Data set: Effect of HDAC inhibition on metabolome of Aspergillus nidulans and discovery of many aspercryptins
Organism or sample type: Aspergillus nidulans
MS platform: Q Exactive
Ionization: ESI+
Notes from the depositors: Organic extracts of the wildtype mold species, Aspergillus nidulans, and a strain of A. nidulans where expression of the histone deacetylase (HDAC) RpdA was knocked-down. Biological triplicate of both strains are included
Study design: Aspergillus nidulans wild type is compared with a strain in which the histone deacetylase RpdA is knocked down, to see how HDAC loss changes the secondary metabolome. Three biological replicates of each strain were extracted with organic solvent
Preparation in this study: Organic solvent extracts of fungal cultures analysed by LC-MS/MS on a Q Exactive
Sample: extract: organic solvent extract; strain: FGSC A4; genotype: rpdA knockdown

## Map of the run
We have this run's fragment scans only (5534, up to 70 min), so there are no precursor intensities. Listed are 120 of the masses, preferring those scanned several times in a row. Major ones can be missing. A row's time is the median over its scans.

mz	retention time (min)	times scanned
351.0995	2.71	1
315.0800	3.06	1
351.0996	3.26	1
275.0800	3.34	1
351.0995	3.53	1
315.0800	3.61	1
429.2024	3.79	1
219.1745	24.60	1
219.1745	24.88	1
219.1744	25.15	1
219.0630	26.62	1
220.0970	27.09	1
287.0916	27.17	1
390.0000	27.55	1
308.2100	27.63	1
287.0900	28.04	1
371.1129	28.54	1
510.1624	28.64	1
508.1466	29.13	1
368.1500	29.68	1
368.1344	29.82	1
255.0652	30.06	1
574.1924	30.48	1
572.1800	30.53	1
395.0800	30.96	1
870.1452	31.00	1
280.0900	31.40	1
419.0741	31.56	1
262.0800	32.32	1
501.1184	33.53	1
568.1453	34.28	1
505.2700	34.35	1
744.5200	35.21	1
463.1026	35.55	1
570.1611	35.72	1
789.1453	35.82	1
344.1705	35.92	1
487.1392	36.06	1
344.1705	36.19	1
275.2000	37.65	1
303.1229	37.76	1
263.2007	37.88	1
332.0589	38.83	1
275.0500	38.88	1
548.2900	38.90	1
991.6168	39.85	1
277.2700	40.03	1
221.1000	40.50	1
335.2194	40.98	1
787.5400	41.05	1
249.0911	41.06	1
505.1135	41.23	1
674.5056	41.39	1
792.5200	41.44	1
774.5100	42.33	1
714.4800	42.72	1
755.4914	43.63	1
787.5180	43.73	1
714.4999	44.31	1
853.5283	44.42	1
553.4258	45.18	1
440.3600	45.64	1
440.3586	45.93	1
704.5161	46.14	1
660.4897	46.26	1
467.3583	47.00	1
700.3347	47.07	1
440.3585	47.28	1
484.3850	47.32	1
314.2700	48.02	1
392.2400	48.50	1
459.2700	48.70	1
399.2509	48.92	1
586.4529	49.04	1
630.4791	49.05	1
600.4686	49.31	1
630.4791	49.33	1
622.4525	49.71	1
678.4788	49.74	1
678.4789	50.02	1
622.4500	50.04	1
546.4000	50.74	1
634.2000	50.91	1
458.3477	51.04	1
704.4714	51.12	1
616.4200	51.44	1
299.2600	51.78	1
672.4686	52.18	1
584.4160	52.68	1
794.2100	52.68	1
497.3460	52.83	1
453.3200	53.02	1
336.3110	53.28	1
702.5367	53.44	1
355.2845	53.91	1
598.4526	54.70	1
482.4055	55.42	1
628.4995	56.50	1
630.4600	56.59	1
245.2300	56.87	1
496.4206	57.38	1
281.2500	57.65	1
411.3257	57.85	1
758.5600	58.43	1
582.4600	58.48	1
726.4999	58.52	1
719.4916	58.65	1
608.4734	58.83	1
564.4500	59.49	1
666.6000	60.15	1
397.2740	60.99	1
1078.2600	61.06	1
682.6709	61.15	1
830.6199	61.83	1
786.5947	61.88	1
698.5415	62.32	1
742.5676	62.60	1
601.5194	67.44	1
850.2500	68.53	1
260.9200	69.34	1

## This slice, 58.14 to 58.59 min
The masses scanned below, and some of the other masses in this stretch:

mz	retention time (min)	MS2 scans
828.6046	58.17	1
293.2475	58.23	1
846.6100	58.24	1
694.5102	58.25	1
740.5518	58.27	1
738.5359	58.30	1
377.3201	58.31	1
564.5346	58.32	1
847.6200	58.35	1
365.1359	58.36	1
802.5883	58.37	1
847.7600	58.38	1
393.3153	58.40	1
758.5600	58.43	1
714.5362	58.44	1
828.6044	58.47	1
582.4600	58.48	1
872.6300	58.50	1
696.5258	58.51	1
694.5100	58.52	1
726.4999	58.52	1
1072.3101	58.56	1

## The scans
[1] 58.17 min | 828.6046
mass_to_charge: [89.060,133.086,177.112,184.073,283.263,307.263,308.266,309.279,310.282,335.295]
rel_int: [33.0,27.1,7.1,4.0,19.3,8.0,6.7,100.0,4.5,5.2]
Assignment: [M+NH4]+ of C42H82O14; a weak lead is CCCCCCCCC=CCCCCCCCC(=O)OCCOCCOCCOCCOCCOCCOCCOCCOCCOCCOCCOCCO or something close to it. (p = 0.65).
Peaks: 89.060 C4H9O2+ | 133.086 C6H13O3+ | 177.112 C8H17O4+ | 283.263 C18H35O2+ | 307.263 C20H35O2+ | 309.279 C20H37O2+ | 335.295 C22H39O2+

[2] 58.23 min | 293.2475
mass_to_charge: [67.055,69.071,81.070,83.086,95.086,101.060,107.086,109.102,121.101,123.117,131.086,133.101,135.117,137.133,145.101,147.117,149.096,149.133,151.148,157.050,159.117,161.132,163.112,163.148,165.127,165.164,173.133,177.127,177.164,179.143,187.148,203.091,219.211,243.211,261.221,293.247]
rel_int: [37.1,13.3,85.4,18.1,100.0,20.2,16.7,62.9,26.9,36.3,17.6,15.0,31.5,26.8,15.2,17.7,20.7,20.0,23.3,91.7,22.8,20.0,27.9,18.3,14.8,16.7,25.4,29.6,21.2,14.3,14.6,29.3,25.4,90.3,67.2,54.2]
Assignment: The ion is C19H33O2+. (p = 1.00).
Peaks: 67.055 C5H7+ | 69.071 C5H9+ | 81.070 C6H9+ | 83.086 C6H11+ | 95.086 C7H11+ loss of C12H22O2 | 101.060 C5H9O2+ loss of C14H24 | 107.086 C8H11+ loss of C11H22O2 | 109.102 C8H13+ loss of C11H20O2 | 121.101 C9H13+ loss of C10H20O2 | 123.117 C9H15+ loss of C10H18O2 | 131.086 C10H11+ | 133.101 C10H13+ loss of C9H20O2 | 135.117 C10H15+ loss of C9H18O2 | 137.133 C10H17+ loss of C9H16O2 | 145.101 C11H13+ | 147.117 C11H15+ loss of C8H18O2 | 149.096 C10H13O+ loss of C9H20O | 149.133 C11H17+ loss of C8H16O2 | 151.148 C11H19+ loss of C8H14O2 | 159.117 C12H15+ | 161.132 C12H17+ loss of C7H16O2 | 163.112 C11H15O+ loss of C8H18O | 163.148 C12H19+ loss of C7H14O2 | 165.127 C11H17O+ loss of C8H16O | 165.164 C12H21+ loss of C7H12O2 | 177.127 C12H17O+ loss of C7H16O | 177.164 C13H21+ loss of C6H12O2 | 179.143 C12H19O+ loss of C7H14O | 219.211 C16H27+ loss of C3H6O2 | 243.211 C18H27+ | 261.221 C18H29O+ loss of CH4O | 293.247 precursor

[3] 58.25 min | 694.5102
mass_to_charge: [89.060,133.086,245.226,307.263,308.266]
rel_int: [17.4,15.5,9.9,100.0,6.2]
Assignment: Likely formula C36H68O11 ([M+NH4]+, ion C36H72NO11+). (p = 0.84).
Chance of each structure for C36H68O11 [M+NH4]+: 0.20 CCCCCC=CCC=CCCCCCCCC(=O)OCCOCCOCCOCCOCCOCCOCCOCCOCCO (in silico) | 0.80 something else
Peaks: 89.060 C4H9O2+ | 133.086 C6H13O3+ | 245.226 C18H29+ | 307.263 C20H35O2+

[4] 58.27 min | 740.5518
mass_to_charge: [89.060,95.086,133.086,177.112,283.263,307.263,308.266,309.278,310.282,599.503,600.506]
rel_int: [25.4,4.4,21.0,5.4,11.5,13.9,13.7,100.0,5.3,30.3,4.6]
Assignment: Likely formula C38H74O12 ([M+NH4]+, ion C38H78NO12+). (p = 0.78).
Chance of each structure for C38H74O12 [M+NH4]+: 0.16 CCCCCCCCC=CCCCCCCCC(=O)OCCOCCOCCOCCOCCOCCOCCOCCOCCOCCO (in silico) | 0.84 something else
Peaks: 89.060 C4H9O2+ | 95.086 C7H11+ | 133.086 C6H13O3+ | 177.112 C8H17O4+ | 283.263 C18H35O2+ | 307.263 C20H35O2+ | 309.278 C20H37O2+

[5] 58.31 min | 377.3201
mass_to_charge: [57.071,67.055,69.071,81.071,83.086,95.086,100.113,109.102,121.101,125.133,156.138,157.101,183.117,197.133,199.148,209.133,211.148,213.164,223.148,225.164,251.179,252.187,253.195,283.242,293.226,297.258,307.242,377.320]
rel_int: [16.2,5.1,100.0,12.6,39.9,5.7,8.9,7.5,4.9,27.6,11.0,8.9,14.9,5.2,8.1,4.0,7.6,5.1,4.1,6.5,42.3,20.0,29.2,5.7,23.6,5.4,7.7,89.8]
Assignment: The ion is C28H41+. (p = 1.00). Likely class: Steroids and steroid derivatives.
Peaks: 57.071 C4H9+ | 67.055 C5H7+ | 69.071 C5H9+ | 81.071 C6H9+ | 83.086 C6H11+ | 95.086 C7H11+ | 109.102 C8H13+ | 121.101 C9H13+ | 125.133 C9H17+ | 157.101 C12H13+ | 183.117 C14H15+ loss of C14H26 | 197.133 C15H17+ loss of C13H24 | 199.148 C15H19+ loss of C13H22 | 209.133 C16H17+ loss of C12H24 | 211.148 C16H19+ loss of C12H22 | 213.164 C16H21+ loss of C12H20 | 223.148 C17H19+ loss of C11H22 | 225.164 C17H21+ loss of C11H20 | 251.179 C19H23+ loss of C9H18 | 252.187 C19H24+• | 253.195 C19H25+ loss of C9H16 | 283.242 C21H31+ loss of C7H10 | 293.226 C22H29+ loss of C6H12 | 297.258 C22H33+ loss of C6H8 | 307.242 C23H31+ loss of C5H10 | 377.320 precursor

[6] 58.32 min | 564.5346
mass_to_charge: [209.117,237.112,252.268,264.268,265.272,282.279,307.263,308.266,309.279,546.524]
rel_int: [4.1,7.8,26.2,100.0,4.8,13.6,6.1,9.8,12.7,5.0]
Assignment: Cer 18:1;O2/18:1, C36H69NO3, [M+H]+; ceramide by its class-specific fragments.
Peaks: 209.117 C12H17O3+ | 252.268 C17H34N+ | 264.268 C18H34N+ | 282.279 C18H36NO+ | 307.263 C20H35O2+ | 309.279 C20H37O2+ | 546.524 C36H68NO2+ loss of H2O

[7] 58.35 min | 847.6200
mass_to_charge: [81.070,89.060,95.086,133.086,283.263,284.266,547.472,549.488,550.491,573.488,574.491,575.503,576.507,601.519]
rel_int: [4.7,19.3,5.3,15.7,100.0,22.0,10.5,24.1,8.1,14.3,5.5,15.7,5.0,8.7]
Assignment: [M+NH4]+ of C42H84O15; a weak lead is CCCCCCCCCCCCCCCC(=O)OCCOCCOCCOCCOCCOCCOCCOCCOCCOCCOCCOCCOCCO or something close to it. The selected precursor is its M+1 isotope peak. (p = 0.54)

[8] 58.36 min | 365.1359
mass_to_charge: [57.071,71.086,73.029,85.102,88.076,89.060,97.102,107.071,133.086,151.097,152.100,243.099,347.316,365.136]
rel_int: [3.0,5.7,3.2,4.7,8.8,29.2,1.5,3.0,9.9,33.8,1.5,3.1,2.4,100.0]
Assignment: Best ion formula, uncertain: C20H22NaO5+. (p = 0.66).
Peaks: 57.071 C4H9+ | 71.086 C5H11+ | 73.029 C3H5O2+ | 85.102 C6H13+ | 97.102 C7H13+ | 107.071 C4H11O3+ | 151.097 C6H15O4+ | 243.099 C13H16NaO3+ loss of C7H6O2 | 365.136 precursor

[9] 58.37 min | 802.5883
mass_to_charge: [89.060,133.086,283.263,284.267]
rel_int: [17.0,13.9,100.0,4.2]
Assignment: [M+NH4]+ of C40H80O14; probably CCCCCCCCCCCCCCCC(=O)OCCOCCOCCOCCOCCOCCOCCOCCOCCOCCOCCOCCO or a near isomer. (p = 0.72). Likely class: Fatty Acyls.
Peaks: 89.060 C4H9O2+ | 133.086 C6H13O3+ | 283.263 C18H35O2+

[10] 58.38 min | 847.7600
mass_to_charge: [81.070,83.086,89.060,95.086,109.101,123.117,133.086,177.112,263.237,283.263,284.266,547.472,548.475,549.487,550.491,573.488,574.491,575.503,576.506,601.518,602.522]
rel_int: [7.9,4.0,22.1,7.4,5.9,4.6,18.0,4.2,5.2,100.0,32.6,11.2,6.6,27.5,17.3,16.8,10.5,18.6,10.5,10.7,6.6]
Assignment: Small ions: 109.101 C8H13+, 95.086 C7H11+, 89.060 C4H9O2+, 81.070 C6H9+.

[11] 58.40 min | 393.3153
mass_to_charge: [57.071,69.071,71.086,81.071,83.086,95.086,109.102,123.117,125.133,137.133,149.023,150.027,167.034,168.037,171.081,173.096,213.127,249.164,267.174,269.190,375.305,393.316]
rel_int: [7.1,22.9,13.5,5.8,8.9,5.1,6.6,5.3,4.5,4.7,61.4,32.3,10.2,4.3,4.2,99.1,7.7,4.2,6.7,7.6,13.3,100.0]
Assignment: Best ion formula, uncertain: C28H41O+. (p = 0.79).
Peaks: 57.071 C4H9+ | 69.071 C5H9+ | 71.086 C5H11+ | 81.071 C6H9+ | 83.086 C6H11+ | 95.086 C7H11+ | 109.102 C8H13+ | 123.117 C9H15+ | 125.133 C9H17+ | 137.133 C10H17+ | 171.081 C12H11O+ | 173.096 C12H13O+ | 213.127 C15H17O+ loss of C13H24 | 249.164 C19H21+ loss of C9H20O | 267.174 C19H23O+ loss of C9H18 | 269.190 C19H25O+ loss of C9H16 | 375.305 C28H39+ loss of H2O | 393.316 precursor

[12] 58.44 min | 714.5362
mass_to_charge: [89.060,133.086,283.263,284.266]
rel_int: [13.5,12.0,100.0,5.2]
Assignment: [M+NH4]+ of C36H72O12; probably CCCCCCCCCCCCCCCC(=O)OCCOCCOCCOCCOCCOCCOCCOCCOCCOCCO or a near isomer. (p = 0.74). Likely class: Fatty Acyls.
Peaks: 89.060 C4H9O2+ | 133.086 C6H13O3+ | 283.263 C18H35O2+

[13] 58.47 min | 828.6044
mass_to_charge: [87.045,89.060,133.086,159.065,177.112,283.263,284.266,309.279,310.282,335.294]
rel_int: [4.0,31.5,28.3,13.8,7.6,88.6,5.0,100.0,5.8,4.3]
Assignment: [M+NH4]+ of C42H82O14; a weak lead is CCCCCCCCC=CCCCCCCCC(=O)OCCOCCOCCOCCOCCOCCOCCOCCOCCOCCOCCOCCO or something close to it. (p = 0.62).
Peaks: 87.045 C4H7O2+ | 89.060 C4H9O2+ | 133.086 C6H13O3+ | 159.065 C7H11O4+ | 177.112 C8H17O4+ | 283.263 C18H35O2+ | 309.279 C20H37O2+ | 335.294 C22H39O2+

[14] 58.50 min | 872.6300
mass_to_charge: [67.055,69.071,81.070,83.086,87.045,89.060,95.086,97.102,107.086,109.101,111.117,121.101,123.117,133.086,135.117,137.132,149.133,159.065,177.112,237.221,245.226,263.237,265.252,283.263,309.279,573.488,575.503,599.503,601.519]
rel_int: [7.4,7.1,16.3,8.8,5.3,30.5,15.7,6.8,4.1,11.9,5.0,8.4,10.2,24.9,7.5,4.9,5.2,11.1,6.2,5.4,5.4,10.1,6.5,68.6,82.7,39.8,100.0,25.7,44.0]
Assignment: Likely formula C44H86O15 ([M+NH4]+, ion C44H90NO15+). A better scan would help confirm this. (p = 0.86).
Chance of each structure for C44H86O15 [M+NH4]+: 0.16 CCCCCCCCC=CCCCCCCCC(=O)OCCOCCOCCOCCOCCOCCOCCOCCOCCOCCOCCOCCOCCO (in silico) | 0.84 something else
Peaks: 67.055 C5H7+ | 69.071 C5H9+ | 81.070 C6H9+ | 83.086 C6H11+ | 87.045 C4H7O2+ | 89.060 C4H9O2+ | 95.086 C7H11+ | 97.102 C7H13+ | 107.086 C8H11+ | 109.101 C8H13+ | 111.117 C8H15+ | 121.101 C9H13+ | 123.117 C9H15+ | 133.086 C6H13O3+ | 135.117 C10H15+ | 137.132 C10H17+ | 149.133 C11H17+ | 159.065 C7H11O4+ | 177.112 C8H17O4+ | 237.221 C16H29O+ | 245.226 C18H29+ | 263.237 C18H31O+ | 265.252 C18H33O+ | 283.263 C18H35O2+ | 309.279 C20H37O2+

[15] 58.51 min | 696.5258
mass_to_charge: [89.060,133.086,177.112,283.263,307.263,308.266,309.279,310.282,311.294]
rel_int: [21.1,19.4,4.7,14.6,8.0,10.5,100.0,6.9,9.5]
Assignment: [M+NH4]+ of C36H70O11; a weak lead is CCCCCCCCC=CCCCCCCCC(=O)OCCOCCOCCOCCOCCOCCOCCOCCOCCO or something close to it. (p = 0.62). Likely class: Fatty Acyls.
Peaks: 89.060 C4H9O2+ | 133.086 C6H13O3+ | 177.112 C8H17O4+ | 283.263 C18H35O2+ | 307.263 C20H35O2+ | 309.279 C20H37O2+ | 311.294 C20H39O2+

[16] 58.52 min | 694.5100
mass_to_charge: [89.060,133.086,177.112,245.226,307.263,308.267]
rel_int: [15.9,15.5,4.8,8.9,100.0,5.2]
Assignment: Likely formula C36H68O11 ([M+NH4]+, ion C36H72NO11+). (p = 0.84). Likely class: Fatty Acyls.
Chance of each structure for C36H68O11 [M+NH4]+: 0.20 CCCCCC=CCC=CCCCCCCCC(=O)OCCOCCOCCOCCOCCOCCOCCOCCOCCO (in silico) | 0.80 something else
Peaks: 89.060 C4H9O2+ | 133.086 C6H13O3+ | 177.112 C8H17O4+ | 245.226 C18H29+ | 307.263 C20H35O2+

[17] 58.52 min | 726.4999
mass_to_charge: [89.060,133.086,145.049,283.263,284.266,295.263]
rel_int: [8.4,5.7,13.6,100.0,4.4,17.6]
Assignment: Candidate ion formulas, none certain: C36H72NO13+, score 0.61. Top candidate: [M+NH4]+ of C36H68O13. If C36H72NO13+: peaks explained: 295.263 C19H35O2+, 283.263 C18H35O2+, 145.049 C6H9O4+, 133.086 C6H13O3+, 89.060 C4H9O2+.

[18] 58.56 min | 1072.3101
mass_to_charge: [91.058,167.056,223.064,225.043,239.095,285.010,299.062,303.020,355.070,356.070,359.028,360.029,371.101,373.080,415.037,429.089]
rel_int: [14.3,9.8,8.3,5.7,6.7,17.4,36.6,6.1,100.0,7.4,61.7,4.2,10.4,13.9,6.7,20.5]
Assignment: Reads as siloxane background ion. (p = 0.95)

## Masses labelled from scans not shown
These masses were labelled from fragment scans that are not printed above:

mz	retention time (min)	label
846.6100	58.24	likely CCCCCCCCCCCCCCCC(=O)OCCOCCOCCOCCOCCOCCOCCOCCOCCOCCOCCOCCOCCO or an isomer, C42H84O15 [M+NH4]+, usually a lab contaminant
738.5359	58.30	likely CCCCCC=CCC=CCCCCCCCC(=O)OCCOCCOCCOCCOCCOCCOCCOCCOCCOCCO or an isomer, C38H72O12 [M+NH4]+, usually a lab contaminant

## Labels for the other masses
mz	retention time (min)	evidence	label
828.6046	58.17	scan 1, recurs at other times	tentatively CCCCCCCCC=CCCCCCCCC(=O)OCCOCCOCCOCCOCCOCCOCCOCCOCCOCCOCCOCCO or an isomer, C42H82O14 [M+NH4]+, usually a lab contaminant (perhaps background, or a peak's tail)
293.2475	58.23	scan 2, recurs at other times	C19H33O2+ (perhaps background, or a peak's tail)
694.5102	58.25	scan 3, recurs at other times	probably C36H68O11 [M+NH4]+ (perhaps background, or a peak's tail)
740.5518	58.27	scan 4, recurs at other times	probably C38H74O12 [M+NH4]+ (perhaps background, or a peak's tail)
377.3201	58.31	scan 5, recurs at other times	C28H41+ (perhaps background, or a peak's tail)
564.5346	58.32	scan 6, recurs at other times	Cer 18:1;O2/18:1, C36H69NO3 [M+H]+ (perhaps background, or a peak's tail)
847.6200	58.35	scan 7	perhaps an isotope peak of C42H88NO15+
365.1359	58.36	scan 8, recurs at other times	tentatively C20H22NaO5+ (perhaps background, or a peak's tail)
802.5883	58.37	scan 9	likely CCCCCCCCCCCCCCCC(=O)OCCOCCOCCOCCOCCOCCOCCOCCOCCOCCOCCOCCO or an isomer, C40H80O14 [M+NH4]+, usually a lab contaminant
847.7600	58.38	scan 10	no label
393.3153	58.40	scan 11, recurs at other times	tentatively C28H41O+ (perhaps background, or a peak's tail)
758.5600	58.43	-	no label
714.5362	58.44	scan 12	likely CCCCCCCCCCCCCCCC(=O)OCCOCCOCCOCCOCCOCCOCCOCCOCCOCCO or an isomer, C36H72O12 [M+NH4]+, usually a lab contaminant
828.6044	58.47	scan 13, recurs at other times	tentatively CCCCCCCCC=CCCCCCCCC(=O)OCCOCCOCCOCCOCCOCCOCCOCCOCCOCCOCCOCCO or an isomer, C42H82O14 [M+NH4]+, usually a lab contaminant (perhaps background, or a peak's tail)
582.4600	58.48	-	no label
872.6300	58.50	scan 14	probably C44H86O15 [M+NH4]+
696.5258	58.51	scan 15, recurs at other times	tentatively CCCCCCCCC=CCCCCCCCC(=O)OCCOCCOCCOCCOCCOCCOCCOCCOCCO or an isomer, C36H70O11 [M+NH4]+, usually a lab contaminant (perhaps background, or a peak's tail)
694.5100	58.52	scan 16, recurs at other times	probably C36H68O11 [M+NH4]+ (perhaps background, or a peak's tail)
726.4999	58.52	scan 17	no label
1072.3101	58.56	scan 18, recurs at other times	probably a siloxane background ion (perhaps background, or a peak's tail)